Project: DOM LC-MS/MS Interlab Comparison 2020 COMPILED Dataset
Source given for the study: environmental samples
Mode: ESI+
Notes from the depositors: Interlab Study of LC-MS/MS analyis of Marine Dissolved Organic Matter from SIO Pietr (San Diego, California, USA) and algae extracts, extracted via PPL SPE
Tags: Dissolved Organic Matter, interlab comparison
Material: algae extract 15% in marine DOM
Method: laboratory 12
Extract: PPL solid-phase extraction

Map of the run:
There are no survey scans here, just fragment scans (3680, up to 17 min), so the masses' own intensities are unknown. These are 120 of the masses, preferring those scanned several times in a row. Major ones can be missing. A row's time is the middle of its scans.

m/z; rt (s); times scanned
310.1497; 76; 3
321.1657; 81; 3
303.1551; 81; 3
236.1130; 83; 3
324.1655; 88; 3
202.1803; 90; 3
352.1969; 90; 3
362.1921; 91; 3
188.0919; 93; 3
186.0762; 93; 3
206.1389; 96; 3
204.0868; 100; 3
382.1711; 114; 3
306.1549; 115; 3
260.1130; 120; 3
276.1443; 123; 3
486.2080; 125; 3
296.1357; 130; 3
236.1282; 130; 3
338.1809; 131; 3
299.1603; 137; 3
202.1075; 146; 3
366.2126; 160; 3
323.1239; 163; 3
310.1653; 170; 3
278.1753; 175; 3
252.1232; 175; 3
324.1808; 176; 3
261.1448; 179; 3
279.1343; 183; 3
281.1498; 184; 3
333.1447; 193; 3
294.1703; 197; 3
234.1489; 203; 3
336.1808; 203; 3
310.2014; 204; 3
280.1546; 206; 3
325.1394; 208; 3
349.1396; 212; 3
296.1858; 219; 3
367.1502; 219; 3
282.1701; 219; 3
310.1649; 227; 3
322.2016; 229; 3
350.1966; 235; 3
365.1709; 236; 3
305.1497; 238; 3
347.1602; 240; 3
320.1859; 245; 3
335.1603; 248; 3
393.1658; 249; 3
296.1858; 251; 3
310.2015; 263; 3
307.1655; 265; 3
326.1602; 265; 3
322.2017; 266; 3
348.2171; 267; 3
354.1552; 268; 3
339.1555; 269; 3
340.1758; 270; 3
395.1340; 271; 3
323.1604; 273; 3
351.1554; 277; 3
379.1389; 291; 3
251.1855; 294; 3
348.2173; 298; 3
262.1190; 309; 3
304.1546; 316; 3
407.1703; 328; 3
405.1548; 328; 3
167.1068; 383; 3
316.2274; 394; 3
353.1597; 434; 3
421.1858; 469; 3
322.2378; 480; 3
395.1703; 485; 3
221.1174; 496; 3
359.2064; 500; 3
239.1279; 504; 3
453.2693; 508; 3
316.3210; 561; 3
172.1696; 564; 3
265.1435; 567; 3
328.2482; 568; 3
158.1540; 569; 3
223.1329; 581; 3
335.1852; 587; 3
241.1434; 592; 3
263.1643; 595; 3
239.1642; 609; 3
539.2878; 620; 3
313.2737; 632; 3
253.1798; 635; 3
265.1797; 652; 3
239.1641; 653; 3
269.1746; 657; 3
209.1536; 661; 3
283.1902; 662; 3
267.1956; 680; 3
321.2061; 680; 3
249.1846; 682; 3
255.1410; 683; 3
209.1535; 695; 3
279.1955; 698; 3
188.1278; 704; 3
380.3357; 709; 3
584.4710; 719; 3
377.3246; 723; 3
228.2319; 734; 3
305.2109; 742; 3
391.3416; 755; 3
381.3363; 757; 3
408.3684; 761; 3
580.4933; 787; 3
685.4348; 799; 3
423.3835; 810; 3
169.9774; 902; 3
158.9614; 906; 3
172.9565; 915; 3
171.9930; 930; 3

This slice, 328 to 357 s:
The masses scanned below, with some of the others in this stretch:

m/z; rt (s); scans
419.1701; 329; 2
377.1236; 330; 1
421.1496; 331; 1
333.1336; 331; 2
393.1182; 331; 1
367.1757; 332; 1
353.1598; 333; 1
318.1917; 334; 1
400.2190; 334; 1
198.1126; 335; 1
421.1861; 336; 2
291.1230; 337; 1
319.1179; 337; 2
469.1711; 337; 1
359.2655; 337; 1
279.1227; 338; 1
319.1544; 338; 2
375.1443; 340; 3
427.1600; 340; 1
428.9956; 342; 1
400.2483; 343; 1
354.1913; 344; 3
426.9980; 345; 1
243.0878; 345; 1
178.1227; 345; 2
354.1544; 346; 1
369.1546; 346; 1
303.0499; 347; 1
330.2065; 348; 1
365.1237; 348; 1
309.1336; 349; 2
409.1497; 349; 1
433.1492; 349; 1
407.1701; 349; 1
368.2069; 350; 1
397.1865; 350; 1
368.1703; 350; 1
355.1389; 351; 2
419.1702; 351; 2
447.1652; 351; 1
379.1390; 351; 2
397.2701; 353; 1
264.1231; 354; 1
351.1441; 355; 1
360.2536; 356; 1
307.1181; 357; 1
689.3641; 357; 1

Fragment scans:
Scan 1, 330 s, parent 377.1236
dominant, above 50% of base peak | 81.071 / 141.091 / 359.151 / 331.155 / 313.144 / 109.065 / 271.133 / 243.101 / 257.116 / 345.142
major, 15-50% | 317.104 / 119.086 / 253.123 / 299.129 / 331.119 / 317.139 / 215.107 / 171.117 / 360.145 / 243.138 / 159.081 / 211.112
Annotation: Best ion formula, uncertain: C19H21O8+. Confidence 0.53.
Annotated peaks: m/z 81.071 C6H9+ | m/z 109.065 C7H9O+ | m/z 119.086 C9H11+ | m/z 141.091 C8H13O2+ | m/z 159.081 C11H11O+ | m/z 171.117 C13H15+ | m/z 211.112 C15H15O+ | m/z 215.107 C14H15O2+ | m/z 243.138 C16H19O2+ | m/z 253.123 C17H17O2+ | m/z 271.133 C17H19O3+ | m/z 299.129 C18H19O4+ (CH2O4 lost) | m/z 317.104 C17H17O6+ (C2H4O2 lost) | m/z 331.119 C18H19O6+ (CH2O2 lost)

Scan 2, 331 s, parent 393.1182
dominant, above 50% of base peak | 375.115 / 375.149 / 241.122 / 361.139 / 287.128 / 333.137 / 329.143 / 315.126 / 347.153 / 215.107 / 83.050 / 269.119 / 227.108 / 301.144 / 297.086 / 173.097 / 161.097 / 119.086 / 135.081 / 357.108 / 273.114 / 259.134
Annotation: Best ion formula, uncertain: C19H21O9+. Possibly formed in the source. Confidence 0.69.
Annotated peaks: m/z 83.050 C5H7O+ | m/z 119.086 C9H11+ | m/z 135.081 C9H11O+ | m/z 161.097 C11H13O+ | m/z 173.097 C12H13O+ | m/z 215.107 C14H15O2+ | m/z 227.108 C15H15O2+ | m/z 241.122 C16H17O2+ | m/z 259.134 C16H19O3+ | m/z 269.119 C17H17O3+ | m/z 273.114 C16H17O4+ | m/z 287.128 C17H19O4+

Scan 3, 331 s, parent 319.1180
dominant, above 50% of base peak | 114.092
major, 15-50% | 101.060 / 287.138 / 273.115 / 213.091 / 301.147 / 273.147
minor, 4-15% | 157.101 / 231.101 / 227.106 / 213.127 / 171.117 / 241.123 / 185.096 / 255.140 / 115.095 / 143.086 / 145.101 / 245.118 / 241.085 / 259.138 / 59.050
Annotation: The ion is C17H19O6+. Possibly formed in the source.

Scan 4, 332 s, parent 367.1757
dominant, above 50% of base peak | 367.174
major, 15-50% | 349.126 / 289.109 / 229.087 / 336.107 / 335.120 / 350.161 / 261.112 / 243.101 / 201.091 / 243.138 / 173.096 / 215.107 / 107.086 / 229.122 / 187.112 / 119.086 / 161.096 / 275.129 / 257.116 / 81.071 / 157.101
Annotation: Ion C19H27O7+, likely [M+H]+ of C19H26O7; structure open. Confidence 0.90.
Annotated peaks: m/z 81.071 C6H9+ | m/z 107.086 C8H11+ | m/z 119.086 C9H11+ | m/z 157.101 C12H13+ | m/z 161.096 C11H13O+ | m/z 173.096 C12H13O+ | m/z 187.112 C13H15O+ | m/z 201.091 C13H13O2+ | m/z 215.107 C14H15O2+ | m/z 229.122 C15H17O2+ | m/z 243.138 C16H19O2+ | m/z 275.129 C16H19O4+ (C3H8O3 lost) | m/z 289.109 C16H17O5+ | m/z 367.174 C19H27O7+ (precursor)

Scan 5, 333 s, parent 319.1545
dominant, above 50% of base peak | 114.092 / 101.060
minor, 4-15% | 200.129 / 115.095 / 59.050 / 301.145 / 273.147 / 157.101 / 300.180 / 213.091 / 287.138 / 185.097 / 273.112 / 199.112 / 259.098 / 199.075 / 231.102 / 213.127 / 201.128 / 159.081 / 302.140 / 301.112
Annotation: Precursor loses H2O to 301.145, C6H10O5 to 157.101. Small ions: 157.101 C12H13+, 114.092 C6H12NO+, 101.060 C5H9O2+. No formula scored well. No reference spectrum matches.

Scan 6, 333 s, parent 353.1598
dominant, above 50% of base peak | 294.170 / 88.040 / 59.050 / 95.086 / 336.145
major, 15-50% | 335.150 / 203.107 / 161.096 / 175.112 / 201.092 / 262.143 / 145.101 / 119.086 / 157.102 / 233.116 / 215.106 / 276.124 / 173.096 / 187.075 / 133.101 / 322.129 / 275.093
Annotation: Ion C18H25O7+, likely [M+H]+ of C18H24O7; structure open. Confidence 0.95.
Annotated peaks: m/z 59.050 C3H7O+ | m/z 95.086 C7H11+ | m/z 119.086 C9H11+ | m/z 145.101 C11H13+ | m/z 157.102 C12H13+ | m/z 161.096 C11H13O+ | m/z 173.096 C12H13O+ | m/z 175.112 C12H15O+ | m/z 187.075 C12H11O2+ | m/z 201.092 C13H13O2+ | m/z 203.107 C13H15O2+ | m/z 275.093 C15H15O5+ | m/z 335.150 C18H23O6+ (H2O lost)

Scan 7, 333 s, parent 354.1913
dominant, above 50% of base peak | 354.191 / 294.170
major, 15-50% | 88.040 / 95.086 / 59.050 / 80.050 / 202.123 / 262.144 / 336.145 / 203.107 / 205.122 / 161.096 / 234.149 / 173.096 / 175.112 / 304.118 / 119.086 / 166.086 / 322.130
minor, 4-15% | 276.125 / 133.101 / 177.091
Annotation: Ion C18H28NO6+, likely [M+H]+ of C18H27NO6; structure open. Confidence 0.85.
Annotated peaks: m/z 59.050 C3H7O+ | m/z 80.050 C5H6N+ | m/z 88.040 C3H6NO2+ | m/z 95.086 C7H11+ | m/z 119.086 C9H11+ | m/z 161.096 C11H13O+ | m/z 166.086 C9H12NO2+ | m/z 173.096 C12H13O+ | m/z 175.112 C12H15O+ | m/z 177.091 C11H13O2+ | m/z 202.123 C13H16NO+ | m/z 203.107 C13H15O2+ | m/z 205.122 C13H17O2+ | m/z 234.149 C14H20NO2+ | m/z 262.144 C15H20NO3+ (C3H8O3 lost) | m/z 276.125 C15H18NO4+ | m/z 354.191 C18H28NO6+ (precursor)

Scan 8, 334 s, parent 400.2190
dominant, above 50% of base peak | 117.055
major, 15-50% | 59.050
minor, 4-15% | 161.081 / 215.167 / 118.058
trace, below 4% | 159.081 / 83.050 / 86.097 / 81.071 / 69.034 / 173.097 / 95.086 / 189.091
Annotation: [M+NH4]+ of C16H30O10; best candidate, uncertain: COC(=O)COCCOCCOCCOCCOCCOCC(=O)OC. Confidence 0.57.
Annotated peaks: m/z 59.050 C3H7O+ | m/z 117.055 C5H9O3+ | m/z 161.081 C7H13O4+
Candidates for C16H30O10 [M+NH4]+, with the chance of each: COC(=O)COCCOCCOCCOCCOCCOCC(=O)OC 0.57 | other 0.43

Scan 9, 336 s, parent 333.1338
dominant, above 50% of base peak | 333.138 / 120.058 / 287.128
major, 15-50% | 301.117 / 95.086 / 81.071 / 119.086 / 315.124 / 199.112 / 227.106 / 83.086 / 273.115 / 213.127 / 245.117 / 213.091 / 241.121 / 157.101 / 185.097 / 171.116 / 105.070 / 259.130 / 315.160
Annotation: Ion C18H21O6+, likely [M+H]+ of C18H20O6; structure open. Confidence 0.93.
Annotated peaks: m/z 81.071 C6H9+ | m/z 83.086 C6H11+ | m/z 95.086 C7H11+ | m/z 105.070 C8H9+ | m/z 119.086 C9H11+ | m/z 120.058 C8H8O+• | m/z 157.101 C12H13+ | m/z 171.116 C13H15+ | m/z 185.097 C13H13O+ | m/z 199.112 C14H15O+ | m/z 213.091 C14H13O2+ | m/z 213.127 C15H17O+ | m/z 287.128 C17H19O4+ (CH2O2 lost) | m/z 315.124 C18H19O5+ (H2O lost) | m/z 333.138 C18H21O6+ (precursor)

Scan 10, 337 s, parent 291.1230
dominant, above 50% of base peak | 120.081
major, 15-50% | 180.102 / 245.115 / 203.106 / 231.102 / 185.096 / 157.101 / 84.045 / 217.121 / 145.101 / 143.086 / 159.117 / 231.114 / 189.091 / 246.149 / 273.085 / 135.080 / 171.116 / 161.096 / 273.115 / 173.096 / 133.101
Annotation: Precursor loses C2H4O2 to 231.102. Small ions: 159.117 C12H15+, 157.101 C12H13+, 145.101 C11H13+, 143.086 C11H11+, 120.081 C8H10N+, 84.045 C4H6NO+. No formula scored well. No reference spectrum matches.

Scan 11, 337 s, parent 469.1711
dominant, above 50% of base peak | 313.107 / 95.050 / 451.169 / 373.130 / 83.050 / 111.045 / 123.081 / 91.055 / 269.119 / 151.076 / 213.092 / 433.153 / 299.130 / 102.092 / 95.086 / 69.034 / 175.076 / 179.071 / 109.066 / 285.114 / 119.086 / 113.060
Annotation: Best ion formula, uncertain: C22H29O11+. Confidence 0.53.
Annotated peaks: m/z 69.034 C4H5O+ | m/z 83.050 C5H7O+ | m/z 91.055 C7H7+ | m/z 95.050 C6H7O+ | m/z 95.086 C7H11+ | m/z 109.066 C7H9O+ | m/z 111.045 C6H7O2+ | m/z 113.060 C6H9O2+ | m/z 119.086 C9H11+ | m/z 151.076 C9H11O2+ | m/z 175.076 C11H11O2+ | m/z 179.071 C10H11O3+ | m/z 213.092 C14H13O2+ | m/z 269.119 C17H17O3+ | m/z 373.130 C20H21O7+

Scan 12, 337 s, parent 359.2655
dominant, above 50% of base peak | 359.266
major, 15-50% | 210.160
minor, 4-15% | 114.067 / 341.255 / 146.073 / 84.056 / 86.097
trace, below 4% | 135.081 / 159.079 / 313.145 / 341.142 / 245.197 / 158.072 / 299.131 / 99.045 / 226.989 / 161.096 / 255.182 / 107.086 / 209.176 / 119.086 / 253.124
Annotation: Best ion formula, uncertain: C17H35N4O4+. Confidence 0.64.
Annotated peaks: m/z 84.056 C3H6N3+ | m/z 86.097 C5H12N+ | m/z 99.045 C5H7O2+ | m/z 107.086 C8H11+ | m/z 114.067 C4H8N3O+ | m/z 119.086 C9H11+ | m/z 135.081 C9H11O+ | m/z 146.073 C8H8N3+ | m/z 158.072 C9H8N3+ | m/z 159.079 C9H9N3+• | m/z 161.096 C11H13O+ | m/z 209.176 C11H21N4+ | m/z 210.160 C11H20N3O+ | m/z 245.197 C11H25N4O2+ | m/z 255.182 C12H23N4O2+ | m/z 341.255 C17H33N4O3+ (H2O lost) | m/z 359.266 C17H35N4O4+ (precursor)

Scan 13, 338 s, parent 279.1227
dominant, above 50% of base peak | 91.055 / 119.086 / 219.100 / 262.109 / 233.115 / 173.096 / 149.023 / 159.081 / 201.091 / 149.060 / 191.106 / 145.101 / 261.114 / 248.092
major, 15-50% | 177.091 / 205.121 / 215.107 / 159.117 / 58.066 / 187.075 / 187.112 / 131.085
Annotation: Ion C15H19O5+, likely [M+H]+ of C15H18O5; structure open. Confidence 0.90.
Annotated peaks: m/z 91.055 C7H7+ | m/z 119.086 C9H11+ | m/z 131.085 C10H11+ | m/z 145.101 C11H13+ | m/z 149.023 C8H5O3+ | m/z 149.060 C9H9O2+ | m/z 159.081 C11H11O+ | m/z 159.117 C12H15+ | m/z 173.096 C12H13O+ | m/z 177.091 C11H13O2+ | m/z 187.075 C12H11O2+ (C3H8O3 lost) | m/z 187.112 C13H15O+ (C2H4O4 lost) | m/z 191.106 C12H15O2+ (C3H4O3 lost) | m/z 201.091 C13H13O2+ (C2H6O3 lost) | m/z 215.107 C14H15O2+ (CH2O2 + H2O lost)

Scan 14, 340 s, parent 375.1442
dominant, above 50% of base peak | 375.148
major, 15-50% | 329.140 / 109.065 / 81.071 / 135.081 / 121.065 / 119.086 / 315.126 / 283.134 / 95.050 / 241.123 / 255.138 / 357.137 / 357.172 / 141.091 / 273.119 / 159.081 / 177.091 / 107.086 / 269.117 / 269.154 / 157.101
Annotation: Ion C20H23O7+, likely [M+H]+ of C20H22O7; structure open. Confidence 0.86.
Annotated peaks: m/z 81.071 C6H9+ | m/z 95.050 C6H7O+ | m/z 107.086 C8H11+ | m/z 109.065 C7H9O+ | m/z 119.086 C9H11+ | m/z 121.065 C8H9O+ | m/z 135.081 C9H11O+ | m/z 141.091 C8H13O2+ | m/z 157.101 C12H13+ | m/z 159.081 C11H11O+ | m/z 177.091 C11H13O2+ | m/z 241.123 C16H17O2+ | m/z 255.138 C17H19O2+ | m/z 269.117 C17H17O3+ | m/z 269.154 C18H21O2+ | m/z 283.134 C18H19O3+ (C2H4O4 lost) | m/z 329.140 C19H21O5+ (CH2O2 lost) | m/z 375.148 C20H23O7+ (precursor)

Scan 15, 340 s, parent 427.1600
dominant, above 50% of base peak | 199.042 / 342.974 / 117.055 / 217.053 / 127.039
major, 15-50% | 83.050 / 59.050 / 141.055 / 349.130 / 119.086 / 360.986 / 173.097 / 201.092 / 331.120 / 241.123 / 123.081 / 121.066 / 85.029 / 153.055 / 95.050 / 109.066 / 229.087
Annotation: Ion C20H27O10+, likely [M+H]+ of C20H26O10; structure open. Confidence 0.99.
Annotated peaks: m/z 59.050 C3H7O+ | m/z 83.050 C5H7O+ | m/z 85.029 C4H5O2+ | m/z 95.050 C6H7O+ | m/z 109.066 C7H9O+ | m/z 117.055 C5H9O3+ | m/z 119.086 C9H11+ | m/z 121.066 C8H9O+ | m/z 127.039 C6H7O3+ | m/z 141.055 C7H9O3+ | m/z 153.055 C8H9O3+ | m/z 173.097 C12H13O+ | m/z 201.092 C13H13O2+ | m/z 229.087 C14H13O3+ | m/z 241.123 C16H17O2+ | m/z 331.120 C18H19O6+ | m/z 349.130 C18H21O7+ (C2H6O3 lost)

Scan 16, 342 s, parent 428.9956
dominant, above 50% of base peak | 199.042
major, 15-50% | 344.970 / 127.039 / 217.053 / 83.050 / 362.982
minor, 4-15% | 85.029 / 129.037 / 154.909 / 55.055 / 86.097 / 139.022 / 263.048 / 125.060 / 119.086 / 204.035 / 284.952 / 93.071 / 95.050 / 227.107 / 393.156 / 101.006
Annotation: Small ions: 127.039 C6H7O3+, 125.060 C7H9O2+, 119.086 C9H11+, 95.050 C6H7O+, 93.071 C7H9+, 85.029 C4H5O2+, 83.050 C5H7O+. No formula scored well. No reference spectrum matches.

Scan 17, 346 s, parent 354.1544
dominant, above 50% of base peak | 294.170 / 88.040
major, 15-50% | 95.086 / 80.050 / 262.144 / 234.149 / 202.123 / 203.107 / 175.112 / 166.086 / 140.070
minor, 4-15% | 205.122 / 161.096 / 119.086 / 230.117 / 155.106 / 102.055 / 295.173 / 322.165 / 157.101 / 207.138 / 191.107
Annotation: The ion is C17H24NO7+. Confidence 0.97.
Annotated peaks: m/z 80.050 C5H6N+ | m/z 88.040 C3H6NO2+ | m/z 95.086 C7H11+ | m/z 102.055 C4H8NO2+ | m/z 119.086 C9H11+ | m/z 140.070 C7H10NO2+ | m/z 155.106 C9H15O2+ | m/z 157.101 C12H13+ | m/z 161.096 C11H13O+ | m/z 166.086 C9H12NO2+ | m/z 175.112 C12H15O+ | m/z 191.107 C12H15O2+ | m/z 202.123 C13H16NO+ | m/z 203.107 C13H15O2+ | m/z 205.122 C13H17O2+ | m/z 207.138 C13H19O2+ | m/z 234.149 C14H20NO2+ | m/z 262.144 C15H20NO3+ (C2H4O4 lost)

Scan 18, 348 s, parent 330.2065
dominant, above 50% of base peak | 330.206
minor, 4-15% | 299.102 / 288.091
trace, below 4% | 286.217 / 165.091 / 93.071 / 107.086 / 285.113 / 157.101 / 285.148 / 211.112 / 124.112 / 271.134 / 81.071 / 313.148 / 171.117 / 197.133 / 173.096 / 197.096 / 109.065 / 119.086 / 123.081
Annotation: Best ion formula, uncertain: C20H28NO3+. Confidence 0.80.
Annotated peaks: m/z 81.071 C6H9+ | m/z 93.071 C7H9+ | m/z 107.086 C8H11+ | m/z 109.065 C7H9O+ | m/z 119.086 C9H11+ | m/z 157.101 C12H13+ | m/z 165.091 C10H13O2+ | m/z 171.117 C13H15+ | m/z 173.096 C12H13O+ | m/z 197.096 C14H13O+ | m/z 197.133 C15H17+ | m/z 211.112 C15H15O+ | m/z 271.134 C17H19O3+ (C3H9N lost) | m/z 286.217 C19H28NO+ (CO2 lost) | m/z 330.206 C20H28NO3+ (precursor)

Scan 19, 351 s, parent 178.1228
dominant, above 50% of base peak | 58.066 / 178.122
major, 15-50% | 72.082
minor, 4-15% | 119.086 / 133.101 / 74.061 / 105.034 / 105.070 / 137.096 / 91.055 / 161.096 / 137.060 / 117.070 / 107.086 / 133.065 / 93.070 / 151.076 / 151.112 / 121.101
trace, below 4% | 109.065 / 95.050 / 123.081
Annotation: Best ion formula, uncertain: C11H16NO+. Confidence 0.90.
Annotated peaks: m/z 58.066 C3H8N+ | m/z 72.082 C4H10N+ | m/z 74.061 C3H8NO+ | m/z 91.055 C7H7+ (C4H9NO lost) | m/z 93.070 C7H9+ (C4H7NO lost) | m/z 105.034 C7H5O+ (C4H11N lost) | m/z 105.070 C8H9+ (C3H7NO lost) | m/z 107.086 C8H11+ (C3H5NO lost) | m/z 117.070 C9H9+ (C2H7NO lost) | m/z 119.086 C9H11+ (C2H5NO lost) | m/z 133.065 C9H9O+ (C2H7N lost) | m/z 137.096 C9H13O+ (C2H3N lost) | m/z 151.112 C10H15O+ (HCN lost) | m/z 161.096 C11H13O+ (NH3 lost) | m/z 178.122 C11H16NO+ (precursor)

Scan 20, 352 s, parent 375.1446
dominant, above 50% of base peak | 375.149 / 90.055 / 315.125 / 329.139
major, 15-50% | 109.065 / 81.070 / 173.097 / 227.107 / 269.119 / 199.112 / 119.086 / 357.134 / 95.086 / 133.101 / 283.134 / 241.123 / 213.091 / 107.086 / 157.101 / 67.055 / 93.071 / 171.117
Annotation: Ion C20H23O7+, likely [M+H]+ of C20H22O7; structure open. Confidence 0.72.
Annotated peaks: m/z 67.055 C5H7+ | m/z 81.070 C6H9+ | m/z 93.071 C7H9+ | m/z 95.086 C7H11+ | m/z 107.086 C8H11+ | m/z 109.065 C7H9O+ | m/z 119.086 C9H11+ | m/z 157.101 C12H13+ | m/z 171.117 C13H15+ | m/z 173.097 C12H13O+ | m/z 199.112 C14H15O+ | m/z 213.091 C14H13O2+ | m/z 227.107 C15H15O2+ | m/z 241.123 C16H17O2+ | m/z 269.119 C17H17O3+ | m/z 283.134 C18H19O3+ (C2H4O4 lost) | m/z 315.125 C18H19O5+ (C2H4O2 lost) | m/z 329.139 C19H21O5+ (CH2O2 lost) | m/z 357.134 C20H21O6+ (H2O lost) | m/z 375.149 C20H23O7+ (precursor)

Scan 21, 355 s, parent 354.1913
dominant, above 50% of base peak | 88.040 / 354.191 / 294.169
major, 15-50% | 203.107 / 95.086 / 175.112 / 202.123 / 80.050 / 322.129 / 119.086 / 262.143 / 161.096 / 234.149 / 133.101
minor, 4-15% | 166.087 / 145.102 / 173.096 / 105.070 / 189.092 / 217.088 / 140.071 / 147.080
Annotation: Ion C18H28NO6+, likely [M+H]+ of C18H27NO6; structure open. Confidence 0.85.
Annotated peaks: m/z 80.050 C5H6N+ | m/z 88.040 C3H6NO2+ | m/z 95.086 C7H11+ | m/z 105.070 C8H9+ | m/z 119.086 C9H11+ | m/z 140.071 C7H10NO2+ | m/z 145.102 C11H13+ | m/z 147.080 C10H11O+ | m/z 161.096 C11H13O+ | m/z 166.087 C9H12NO2+ | m/z 173.096 C12H13O+ | m/z 175.112 C12H15O+ | m/z 189.092 C12H13O2+ | m/z 202.123 C13H16NO+ | m/z 203.107 C13H15O2+ | m/z 234.149 C14H20NO2+ | m/z 354.191 C18H28NO6+ (precursor)

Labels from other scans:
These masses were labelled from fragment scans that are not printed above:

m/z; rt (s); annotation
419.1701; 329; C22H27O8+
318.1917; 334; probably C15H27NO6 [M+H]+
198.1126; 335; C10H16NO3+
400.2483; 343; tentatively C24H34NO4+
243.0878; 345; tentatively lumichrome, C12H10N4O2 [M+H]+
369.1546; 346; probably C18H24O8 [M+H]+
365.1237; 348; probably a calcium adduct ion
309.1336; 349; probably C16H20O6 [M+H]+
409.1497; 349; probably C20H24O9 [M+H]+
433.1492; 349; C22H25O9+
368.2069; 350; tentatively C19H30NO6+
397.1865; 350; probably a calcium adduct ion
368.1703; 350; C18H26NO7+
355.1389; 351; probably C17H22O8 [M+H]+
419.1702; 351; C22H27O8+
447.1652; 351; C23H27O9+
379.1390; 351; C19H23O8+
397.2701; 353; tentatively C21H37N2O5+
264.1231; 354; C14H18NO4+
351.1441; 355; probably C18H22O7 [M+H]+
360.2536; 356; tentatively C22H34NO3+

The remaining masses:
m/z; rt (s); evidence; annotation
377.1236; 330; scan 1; tentatively C19H21O8+
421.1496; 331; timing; probably [M+K]+ of the molecule that gives 400.2190 (tentatively COC(=O)COCCOCCOCCOCCOCCOCC(=O)OC), usually a lab contaminant
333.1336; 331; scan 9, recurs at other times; probably C18H20O6 [M+H]+ (perhaps background, or a peak's tail)
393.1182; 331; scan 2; tentatively C19H21O9+
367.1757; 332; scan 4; probably C19H26O7 [M+H]+
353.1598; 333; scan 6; probably C18H24O7 [M+H]+
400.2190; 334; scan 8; tentatively COC(=O)COCCOCCOCCOCCOCCOCC(=O)OC, C16H30O10 [M+NH4]+, usually a lab contaminant
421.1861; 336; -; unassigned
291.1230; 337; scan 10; unassigned
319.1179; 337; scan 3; probably C17H19O6+
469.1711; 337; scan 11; tentatively C22H29O11+
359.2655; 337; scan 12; tentatively C17H35N4O4+
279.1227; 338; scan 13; probably C15H18O5 [M+H]+
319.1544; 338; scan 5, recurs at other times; unassigned (perhaps background, or a peak's tail)
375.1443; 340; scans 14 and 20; probably C20H22O7 [M+H]+
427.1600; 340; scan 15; probably C20H26O10 [M+H]+
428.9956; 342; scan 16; unassigned
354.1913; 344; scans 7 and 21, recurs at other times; probably C18H27NO6 [M+H]+ (perhaps background, or a peak's tail)
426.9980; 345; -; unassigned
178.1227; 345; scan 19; tentatively C11H16NO+
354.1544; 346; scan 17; C17H24NO7+
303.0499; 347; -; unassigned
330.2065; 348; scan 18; tentatively C20H28NO3+
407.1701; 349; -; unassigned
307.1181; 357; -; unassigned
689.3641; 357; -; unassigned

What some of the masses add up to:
- At 334 s, 2 masses probably come from one molecule, tentatively COC(=O)COCCOCCOCCOCCOCCOCC(=O)OC (C16H30O10), usually a lab contaminant: 400.2190 [M+NH4]+ and 421.1496 [M+K]+.